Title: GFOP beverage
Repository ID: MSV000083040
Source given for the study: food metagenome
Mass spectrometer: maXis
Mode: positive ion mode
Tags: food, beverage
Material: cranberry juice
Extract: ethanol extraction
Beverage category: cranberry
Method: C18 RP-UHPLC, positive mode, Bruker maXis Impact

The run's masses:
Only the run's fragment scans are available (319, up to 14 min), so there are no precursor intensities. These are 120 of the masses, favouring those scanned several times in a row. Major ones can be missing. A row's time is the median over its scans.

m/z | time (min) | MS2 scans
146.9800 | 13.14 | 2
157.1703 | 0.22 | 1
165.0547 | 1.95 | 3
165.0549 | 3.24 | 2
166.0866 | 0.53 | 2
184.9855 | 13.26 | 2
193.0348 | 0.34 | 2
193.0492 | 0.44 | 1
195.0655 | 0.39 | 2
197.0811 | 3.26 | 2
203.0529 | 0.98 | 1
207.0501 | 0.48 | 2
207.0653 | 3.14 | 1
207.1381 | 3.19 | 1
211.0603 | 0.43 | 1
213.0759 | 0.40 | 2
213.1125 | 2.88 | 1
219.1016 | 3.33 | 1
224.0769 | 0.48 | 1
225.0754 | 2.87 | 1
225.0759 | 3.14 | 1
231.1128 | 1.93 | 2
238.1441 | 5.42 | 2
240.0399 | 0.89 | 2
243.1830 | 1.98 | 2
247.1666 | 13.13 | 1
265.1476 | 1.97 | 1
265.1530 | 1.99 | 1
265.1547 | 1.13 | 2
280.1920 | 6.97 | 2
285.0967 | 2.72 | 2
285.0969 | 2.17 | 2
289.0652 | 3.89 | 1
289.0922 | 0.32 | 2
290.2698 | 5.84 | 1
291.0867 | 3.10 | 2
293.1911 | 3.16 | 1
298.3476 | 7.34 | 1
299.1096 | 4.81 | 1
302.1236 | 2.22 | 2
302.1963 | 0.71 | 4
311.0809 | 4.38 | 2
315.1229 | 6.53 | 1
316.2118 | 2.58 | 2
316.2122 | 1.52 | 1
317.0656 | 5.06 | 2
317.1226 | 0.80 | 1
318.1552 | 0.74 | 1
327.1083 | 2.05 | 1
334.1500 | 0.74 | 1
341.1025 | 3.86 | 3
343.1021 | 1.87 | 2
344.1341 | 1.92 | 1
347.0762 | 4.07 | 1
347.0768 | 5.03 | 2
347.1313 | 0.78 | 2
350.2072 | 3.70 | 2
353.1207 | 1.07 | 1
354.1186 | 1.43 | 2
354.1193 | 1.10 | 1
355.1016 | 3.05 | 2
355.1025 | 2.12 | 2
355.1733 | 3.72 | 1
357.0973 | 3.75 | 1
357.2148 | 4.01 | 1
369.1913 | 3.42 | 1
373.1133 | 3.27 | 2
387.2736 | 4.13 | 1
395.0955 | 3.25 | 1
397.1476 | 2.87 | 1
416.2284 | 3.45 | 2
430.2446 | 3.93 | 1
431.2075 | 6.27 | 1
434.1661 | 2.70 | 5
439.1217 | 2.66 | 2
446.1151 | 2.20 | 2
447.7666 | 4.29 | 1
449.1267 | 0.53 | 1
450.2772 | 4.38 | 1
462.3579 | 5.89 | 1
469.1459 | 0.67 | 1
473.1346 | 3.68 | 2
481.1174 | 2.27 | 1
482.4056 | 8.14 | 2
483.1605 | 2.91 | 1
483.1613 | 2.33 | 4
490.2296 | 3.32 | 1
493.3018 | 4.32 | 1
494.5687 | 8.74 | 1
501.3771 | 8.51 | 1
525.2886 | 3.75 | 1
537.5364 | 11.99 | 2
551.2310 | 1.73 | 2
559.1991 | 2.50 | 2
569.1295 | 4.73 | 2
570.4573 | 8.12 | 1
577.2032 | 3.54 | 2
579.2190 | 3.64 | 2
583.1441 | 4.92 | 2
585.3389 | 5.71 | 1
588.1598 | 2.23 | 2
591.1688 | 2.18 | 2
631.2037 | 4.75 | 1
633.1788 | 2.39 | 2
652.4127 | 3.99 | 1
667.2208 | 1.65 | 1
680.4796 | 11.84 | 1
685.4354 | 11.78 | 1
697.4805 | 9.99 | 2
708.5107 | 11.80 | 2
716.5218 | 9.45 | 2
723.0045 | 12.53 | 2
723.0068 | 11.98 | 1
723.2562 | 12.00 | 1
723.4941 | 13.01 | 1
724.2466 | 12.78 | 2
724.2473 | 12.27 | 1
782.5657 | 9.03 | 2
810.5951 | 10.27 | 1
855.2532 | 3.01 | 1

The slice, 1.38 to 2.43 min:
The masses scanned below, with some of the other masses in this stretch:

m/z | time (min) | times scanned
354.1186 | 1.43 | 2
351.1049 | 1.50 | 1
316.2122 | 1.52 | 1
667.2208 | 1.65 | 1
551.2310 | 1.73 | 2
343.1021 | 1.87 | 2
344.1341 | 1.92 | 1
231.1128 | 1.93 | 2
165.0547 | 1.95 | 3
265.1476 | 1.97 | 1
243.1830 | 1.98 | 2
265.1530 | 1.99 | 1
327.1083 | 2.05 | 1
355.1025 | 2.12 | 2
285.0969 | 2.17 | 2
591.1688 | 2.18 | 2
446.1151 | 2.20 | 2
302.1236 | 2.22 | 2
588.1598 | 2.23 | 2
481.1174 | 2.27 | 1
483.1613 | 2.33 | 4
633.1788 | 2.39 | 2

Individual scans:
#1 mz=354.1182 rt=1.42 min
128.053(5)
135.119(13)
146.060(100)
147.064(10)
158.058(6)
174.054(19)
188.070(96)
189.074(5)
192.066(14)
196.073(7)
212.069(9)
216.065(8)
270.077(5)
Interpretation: Ion C16H20NO8+, likely [M+H]+ of C16H19NO8; structure open. (p = 0.99).
Peak formulas, by exact mass:
216.065 = C12H10NO3+
192.066 = C10H10NO3+
188.070 = C11H10NO2+
174.054 = C10H8NO2+
146.060 = C9H8NO+
Structure candidates for C16H19NO8 [M+H]+, most likely first:
O=C(O)CC1C(=O)N(C2OC(CO)C(O)C(O)C2O)c2ccccc21 0.08
O=C1Nc2ccccc2C1CC(=O)C1(O)C(O)OC(CO)C(O)C1O 0.04
O=C(O)Cc1[nH]c2ccccc2c1OC1C(O)OC(CO)C(O)C1O 0.03
not listed 0.85

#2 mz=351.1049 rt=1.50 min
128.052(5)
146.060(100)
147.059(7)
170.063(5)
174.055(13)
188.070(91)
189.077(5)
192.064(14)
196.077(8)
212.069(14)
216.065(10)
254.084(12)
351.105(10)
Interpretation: Candidate ion formulas, none certain: C13H23N2O5S2+ 0.09. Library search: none.

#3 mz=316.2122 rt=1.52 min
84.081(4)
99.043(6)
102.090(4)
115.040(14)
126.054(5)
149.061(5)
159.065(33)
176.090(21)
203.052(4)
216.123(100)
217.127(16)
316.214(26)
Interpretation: [M+H]+ of C16H29NO5; best candidate, uncertain: COC(=O)CCC(=O)OCCN1C(C)(C)CC(O)CC1(C)C. (p = 0.64).
Peak formulas, by exact mass:
316.214 = precursor
216.123 = C10H18NO4+
159.065 = C7H11O4+
149.061 = C9H9O2+
126.054 = C6H8NO2+
84.081 = C5H10N+
Structure candidates for C16H29NO5 [M+H]+, most likely first:
COC(=O)CCC(=O)OCCN1C(C)(C)CC(O)CC1(C)C 0.64
C=C(CC(=O)OC)OOCCN1C(C)(C)CC(O)CC1(C)C 0.06
COC(=O)CCC(=O)OCCN1C(C)(C)CCC(O)C1(C)C 0.03
not listed 0.27

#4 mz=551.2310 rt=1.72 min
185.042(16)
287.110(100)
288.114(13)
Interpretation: Best ion formula, uncertain: C22H40NaO14+. (p = 0.70).
Peak formulas, by exact mass:
287.110 = C11H20NaO7+
185.042 = C6H10NaO5+

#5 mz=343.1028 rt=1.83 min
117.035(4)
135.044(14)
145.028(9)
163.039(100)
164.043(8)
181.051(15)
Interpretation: [M+H]+ of C15H18O9; a weak lead is Caffeic acid hexoside, O=C(C=Cc1ccc(O)c(O)c1)OC1OC(CO)C(O)C(O)C1O or something close to it. (p = 0.60).
Peak formulas, by exact mass:
163.039 = C9H7O3+
145.028 = C9H5O2+
135.044 = C8H7O2+

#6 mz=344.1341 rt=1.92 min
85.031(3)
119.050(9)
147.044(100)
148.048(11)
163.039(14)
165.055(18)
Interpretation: [M+NH4]+ of C15H18O8; a weak lead is Coumaroyl Hexoside, O=C(C=Cc1ccc(O)cc1)OC1OC(CO)C(O)C(O)C1O or something close to it. (p = 0.56). Likely class: Cinnamic acids and derivatives.
Peak formulas, by exact mass:
165.055 = C9H9O3+
163.039 = C9H7O3+
147.044 = C9H7O2+
119.050 = C8H7O+

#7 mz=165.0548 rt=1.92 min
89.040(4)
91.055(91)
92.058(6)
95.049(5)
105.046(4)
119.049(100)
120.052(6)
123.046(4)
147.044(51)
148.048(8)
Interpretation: The ion is C9H9O3+. (p = 1.00). Likely class: Cinnamic acids and derivatives.
Peak formulas, by exact mass:
147.044 = C9H7O2+
119.049 = C8H7O+
95.049 = C6H7O+
91.055 = C7H7+

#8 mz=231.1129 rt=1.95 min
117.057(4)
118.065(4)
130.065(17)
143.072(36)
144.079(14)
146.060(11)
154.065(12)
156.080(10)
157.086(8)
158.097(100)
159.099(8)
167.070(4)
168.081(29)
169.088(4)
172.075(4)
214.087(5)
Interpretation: [M+H]+ of Tetrahydroharman-3-carboxylic acid (C13H14N2O2); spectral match. CC1NC(C(=O)O)Cc2c1[nH]c1ccccc21.
Peak formulas, by exact mass:
214.087 = C13H12NO2+
168.081 = C12H10N+
158.097 = C11H12N+
156.080 = C11H10N+
154.065 = C11H8N+
146.060 = C9H8NO+
143.072 = C10H9N+•
130.065 = C9H8N+ indolylmethyl (quinolinium)
118.065 = C8H8N+

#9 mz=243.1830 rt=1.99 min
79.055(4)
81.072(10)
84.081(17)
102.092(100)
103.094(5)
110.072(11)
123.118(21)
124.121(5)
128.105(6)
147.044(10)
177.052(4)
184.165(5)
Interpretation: By mass alone: 110.072 C5H8N3+, 102.092 C5H12NO+, 84.081 C5H10N+. Possible markers: 84.081 (lysine or pipecolate immonium). No confident formula. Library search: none.

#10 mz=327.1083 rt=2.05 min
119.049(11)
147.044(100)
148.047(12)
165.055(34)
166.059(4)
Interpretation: [M+H]+ of C15H18O8; probably Coumaroyl Hexoside, O=C(C=Cc1ccc(O)cc1)OC1OC(CO)C(O)C(O)C1O or a near isomer. (p = 0.80). Likely class: Cinnamic acids and derivatives.
Peak formulas, by exact mass:
165.055 = C9H9O3+
147.044 = C9H7O2+
119.049 = C8H7O+
Structure candidates for C15H18O8 [M+H]+, most likely first:
Coumaroyl Hexoside, O=C(C=Cc1ccc(O)cc1)OC1OC(CO)C(O)C(O)C1O 0.16
O=C(O)C=Cc1ccc(OC2OC(CO)C(O)C(O)C2O)cc1 0.07
O=C(C=Cc1ccccc1O)OC1OC(CO)C(O)C(O)C1O 0.04
O=C(C=Cc1ccc(O)cc1)OCC1OC(O)C(O)C(O)C1O 0.03
O=c1ccc2c(o1)CC(OC1OC(CO)C(O)C(O)C1O)C=C2 0.03
not listed 0.67

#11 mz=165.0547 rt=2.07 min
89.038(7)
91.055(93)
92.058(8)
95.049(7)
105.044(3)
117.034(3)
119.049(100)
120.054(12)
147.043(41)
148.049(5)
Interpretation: The ion is C9H9O3+. (p = 1.00). Likely class: Cinnamic acids and derivatives.
Peak formulas, by exact mass:
147.043 = C9H7O2+
119.049 = C8H7O+
95.049 = C6H7O+
91.055 = C7H7+
89.038 = C7H5+

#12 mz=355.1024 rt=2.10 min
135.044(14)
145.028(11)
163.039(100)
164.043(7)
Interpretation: [M+H]+ of Chlorogenic Acid (C16H18O9); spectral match. O=C(C=Cc1ccc(O)c(O)c1)OC1CC(O)(C(=O)O)CC(O)C1O Could also be Cryptochlorogenic acid (O=C(C=Cc1ccc(O)c(O)c1)OC1C(O)CC(O)(C(=O)O)CC1O). (Organooxygen compounds).
Peak formulas, by exact mass:
163.039 = C9H7O3+
145.028 = C9H5O2+
135.044 = C8H7O2+

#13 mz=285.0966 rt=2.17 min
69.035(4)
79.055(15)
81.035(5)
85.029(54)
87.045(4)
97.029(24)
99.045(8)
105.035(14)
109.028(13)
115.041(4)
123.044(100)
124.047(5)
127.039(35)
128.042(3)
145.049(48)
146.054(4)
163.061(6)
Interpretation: [M+H]+ of C13H16O7; probably Benzoyl-beta-D-glucoside, O=C(OC1OC(CO)C(O)C(O)C1O)c1ccccc1 or a near isomer. (p = 0.83). Likely class: Organooxygen compounds.
Peak formulas, by exact mass:
163.061 = C6H11O5+
145.049 = C6H9O4+
127.039 = C6H7O3+
123.044 = C7H7O2+
109.028 = C6H5O2+
99.045 = C5H7O2+
97.029 = C5H5O2+
85.029 = C4H5O2+
79.055 = C6H7+
Structure candidates for C13H16O7 [M+H]+, most likely first:
Benzoyl-beta-D-glucoside, O=C(OC1OC(CO)C(O)C(O)C1O)c1ccccc1 0.37
not listed 0.63

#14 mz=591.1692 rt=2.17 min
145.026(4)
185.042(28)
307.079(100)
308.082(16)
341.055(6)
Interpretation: Appears at about the same time as scan 13, and together they fit one molecule, C13H16O7, as [M+H]+ there and [2M+Na]+ here. So this ion is probably C26H32NaO14+.
Peak formulas, by exact mass:
307.079 = C13H16NaO7+
185.042 = C6H10NaO5+

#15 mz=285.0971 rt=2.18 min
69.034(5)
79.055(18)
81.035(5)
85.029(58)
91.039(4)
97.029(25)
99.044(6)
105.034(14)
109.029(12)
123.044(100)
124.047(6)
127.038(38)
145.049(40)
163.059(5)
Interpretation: [M+H]+ of C13H16O7; probably Benzoyl-beta-D-glucoside, O=C(OC1OC(CO)C(O)C(O)C1O)c1ccccc1 or a near isomer. (p = 0.84). Likely class: Organooxygen compounds.
Peak formulas, by exact mass:
145.049 = C6H9O4+
127.038 = C6H7O3+
123.044 = C7H7O2+
109.029 = C6H5O2+
105.034 = C7H5O+
99.044 = C5H7O2+
97.029 = C5H5O2+
91.039 = C3H7O3+
85.029 = C4H5O2+
79.055 = C6H7+
69.034 = C4H5O+
Structure candidates for C13H16O7 [M+H]+, most likely first:
Benzoyl-beta-D-glucoside, O=C(OC1OC(CO)C(O)C(O)C1O)c1ccccc1 0.37
not listed 0.63

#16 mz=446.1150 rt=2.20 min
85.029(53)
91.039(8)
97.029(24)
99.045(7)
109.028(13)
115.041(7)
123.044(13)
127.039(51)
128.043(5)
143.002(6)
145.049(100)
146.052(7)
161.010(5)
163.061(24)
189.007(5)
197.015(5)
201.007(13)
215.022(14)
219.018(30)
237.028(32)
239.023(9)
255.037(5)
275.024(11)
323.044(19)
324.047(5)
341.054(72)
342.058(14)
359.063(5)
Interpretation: By mass alone: 127.039 C6H7O3+, 109.028 C6H5O2+, 99.045 C5H7O2+, 97.029 C5H5O2+, 91.039 C3H7O3+. No confident formula. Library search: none.

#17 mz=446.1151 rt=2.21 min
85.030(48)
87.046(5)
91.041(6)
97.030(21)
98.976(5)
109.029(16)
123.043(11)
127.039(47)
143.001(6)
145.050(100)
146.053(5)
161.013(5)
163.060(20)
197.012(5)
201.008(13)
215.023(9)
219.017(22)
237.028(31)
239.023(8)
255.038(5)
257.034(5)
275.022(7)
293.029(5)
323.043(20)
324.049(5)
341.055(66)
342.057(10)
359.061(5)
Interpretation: By mass alone: 163.060 C6H11O5+, 145.050 C6H9O4+, 127.039 C6H7O3+, 109.029 C6H5O2+. Possible markers: 163.060 (hexose oxonium). No confident formula. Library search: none.

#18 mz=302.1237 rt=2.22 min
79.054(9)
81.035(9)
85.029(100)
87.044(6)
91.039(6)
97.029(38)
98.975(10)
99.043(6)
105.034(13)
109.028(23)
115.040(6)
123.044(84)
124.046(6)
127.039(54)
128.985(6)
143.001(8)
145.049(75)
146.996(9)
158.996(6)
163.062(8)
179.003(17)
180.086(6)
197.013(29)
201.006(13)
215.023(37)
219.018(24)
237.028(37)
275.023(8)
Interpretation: Appears at about the same time as scan 13, and together they fit one molecule, C13H16O7, as [M+H]+ there and [M+NH4]+ here. [M+NH4]+ of C13H16O7; probably Benzoyl-beta-D-glucoside, O=C(OC1OC(CO)C(O)C(O)C1O)c1ccccc1 or a near isomer. (p = 0.76).
Peak formulas, by exact mass:
180.086 = C6H14NO5+
145.049 = C6H9O4+
127.039 = C6H7O3+
123.044 = C7H7O2+
109.028 = C6H5O2+
105.034 = C7H5O+
97.029 = C5H5O2+
91.039 = C3H7O3+
87.044 = C4H7O2+
85.029 = C4H5O2+
79.054 = C6H7+

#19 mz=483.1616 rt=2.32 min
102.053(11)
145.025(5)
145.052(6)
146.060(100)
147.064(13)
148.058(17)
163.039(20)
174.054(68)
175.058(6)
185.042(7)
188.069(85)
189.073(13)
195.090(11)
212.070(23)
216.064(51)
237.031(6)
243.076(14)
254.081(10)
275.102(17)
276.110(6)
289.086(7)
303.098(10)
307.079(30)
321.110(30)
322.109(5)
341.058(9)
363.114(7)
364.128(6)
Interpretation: Ion C21H27N2O11+, likely [M+H]+ of C21H26N2O11; structure open.

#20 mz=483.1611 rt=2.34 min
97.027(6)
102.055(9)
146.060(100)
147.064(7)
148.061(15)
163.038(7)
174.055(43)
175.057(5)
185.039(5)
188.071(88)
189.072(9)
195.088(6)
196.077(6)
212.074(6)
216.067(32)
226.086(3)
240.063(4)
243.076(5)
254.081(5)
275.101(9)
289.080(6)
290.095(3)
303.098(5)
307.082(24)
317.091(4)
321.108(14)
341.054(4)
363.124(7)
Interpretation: Ion C21H27N2O11+, likely [M+H]+ of C21H26N2O11; structure open. (p = 0.97).
Peak formulas, by exact mass:
321.108 = C15H17N2O6+
307.082 = C15H15O7+
303.098 = C15H15N2O5+
254.081 = C15H12NO3+
243.076 = C13H11N2O3+
216.067 = C12H10NO3+
188.071 = C11H10NO2+
174.055 = C10H8NO2+
148.061 = C5H10NO4+
146.060 = C9H8NO+
102.055 = C4H8NO2+

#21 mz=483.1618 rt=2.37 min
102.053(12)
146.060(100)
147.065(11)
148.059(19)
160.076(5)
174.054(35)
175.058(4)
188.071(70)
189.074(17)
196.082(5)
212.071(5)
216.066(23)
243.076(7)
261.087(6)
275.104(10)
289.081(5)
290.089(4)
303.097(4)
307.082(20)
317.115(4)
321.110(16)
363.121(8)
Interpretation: Ion C21H27N2O11+, likely [M+H]+ of C21H26N2O11; structure open. (p = 0.98).
Peak formulas, by exact mass:
307.082 = C15H15O7+
303.097 = C15H15N2O5+
289.081 = C14H13N2O5+
275.104 = C14H15N2O4+
261.087 = C13H13N2O4+
243.076 = C13H11N2O3+
216.066 = C12H10NO3+
212.071 = C13H10NO2+
196.082 = C6H14NO6+
188.071 = C11H10NO2+
174.054 = C10H8NO2+
160.076 = C10H10NO+
146.060 = C9H8NO+

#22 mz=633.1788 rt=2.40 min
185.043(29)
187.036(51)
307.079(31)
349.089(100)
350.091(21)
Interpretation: Ion C28H34NaO15+, likely [M+Na]+ of C28H34O15; structure open. (p = 0.91).
Peak formulas, by exact mass:
349.089 = C15H18NaO8+
307.079 = C13H16NaO7+
187.036 = C9H8NaO3+

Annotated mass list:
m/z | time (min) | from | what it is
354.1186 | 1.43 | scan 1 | probably C16H19NO8 [M+H]+
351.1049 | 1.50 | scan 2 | unlabelled
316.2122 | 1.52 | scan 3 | tentatively COC(=O)CCC(=O)OCCN1C(C)(C)CC(O)CC1(C)C, C16H29NO5 [M+H]+, usually a lab contaminant
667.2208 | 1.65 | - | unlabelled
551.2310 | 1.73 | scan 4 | tentatively C22H40NaO14+
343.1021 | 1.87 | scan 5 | tentatively Caffeic acid hexoside or an isomer, C15H18O9 [M+H]+
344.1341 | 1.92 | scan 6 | tentatively Coumaroyl Hexoside or an isomer, C15H18O8 [M+NH4]+
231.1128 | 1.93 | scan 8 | putatively Tetrahydroharman-3-carboxylic acid, C13H14N2O2 [M+H]+
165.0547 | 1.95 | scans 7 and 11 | C9H9O3+
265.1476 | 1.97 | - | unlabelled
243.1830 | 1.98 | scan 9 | unlabelled
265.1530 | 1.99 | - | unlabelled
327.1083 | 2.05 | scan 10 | likely Coumaroyl Hexoside or an isomer, C15H18O8 [M+H]+
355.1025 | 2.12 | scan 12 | putatively Chlorogenic Acid or an isomer, C16H18O9 [M+H]+
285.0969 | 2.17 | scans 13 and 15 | likely Benzoyl-beta-D-glucoside or an isomer, C13H16O7 [M+H]+
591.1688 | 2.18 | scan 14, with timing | probably [2M+Na]+ of the molecule that gives 285.0969 (likely Benzoyl-beta-D-glucoside or an isomer)
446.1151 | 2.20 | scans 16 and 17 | unlabelled
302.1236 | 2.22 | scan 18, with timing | probably [M+NH4]+ of the molecule that gives 285.0969 (likely Benzoyl-beta-D-glucoside or an isomer)
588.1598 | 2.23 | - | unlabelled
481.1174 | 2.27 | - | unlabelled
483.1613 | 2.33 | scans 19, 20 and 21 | probably C21H26N2O11 [M+H]+
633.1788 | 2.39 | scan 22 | probably C28H34O15 [M+Na]+

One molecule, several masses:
- At 2.17 min, 3 masses probably come from one molecule, likely Benzoyl-beta-D-glucoside or an isomer (C13H16O7): 285.0969 [M+H]+, 302.1236 [M+NH4]+ and 591.1688 [2M+Na]+.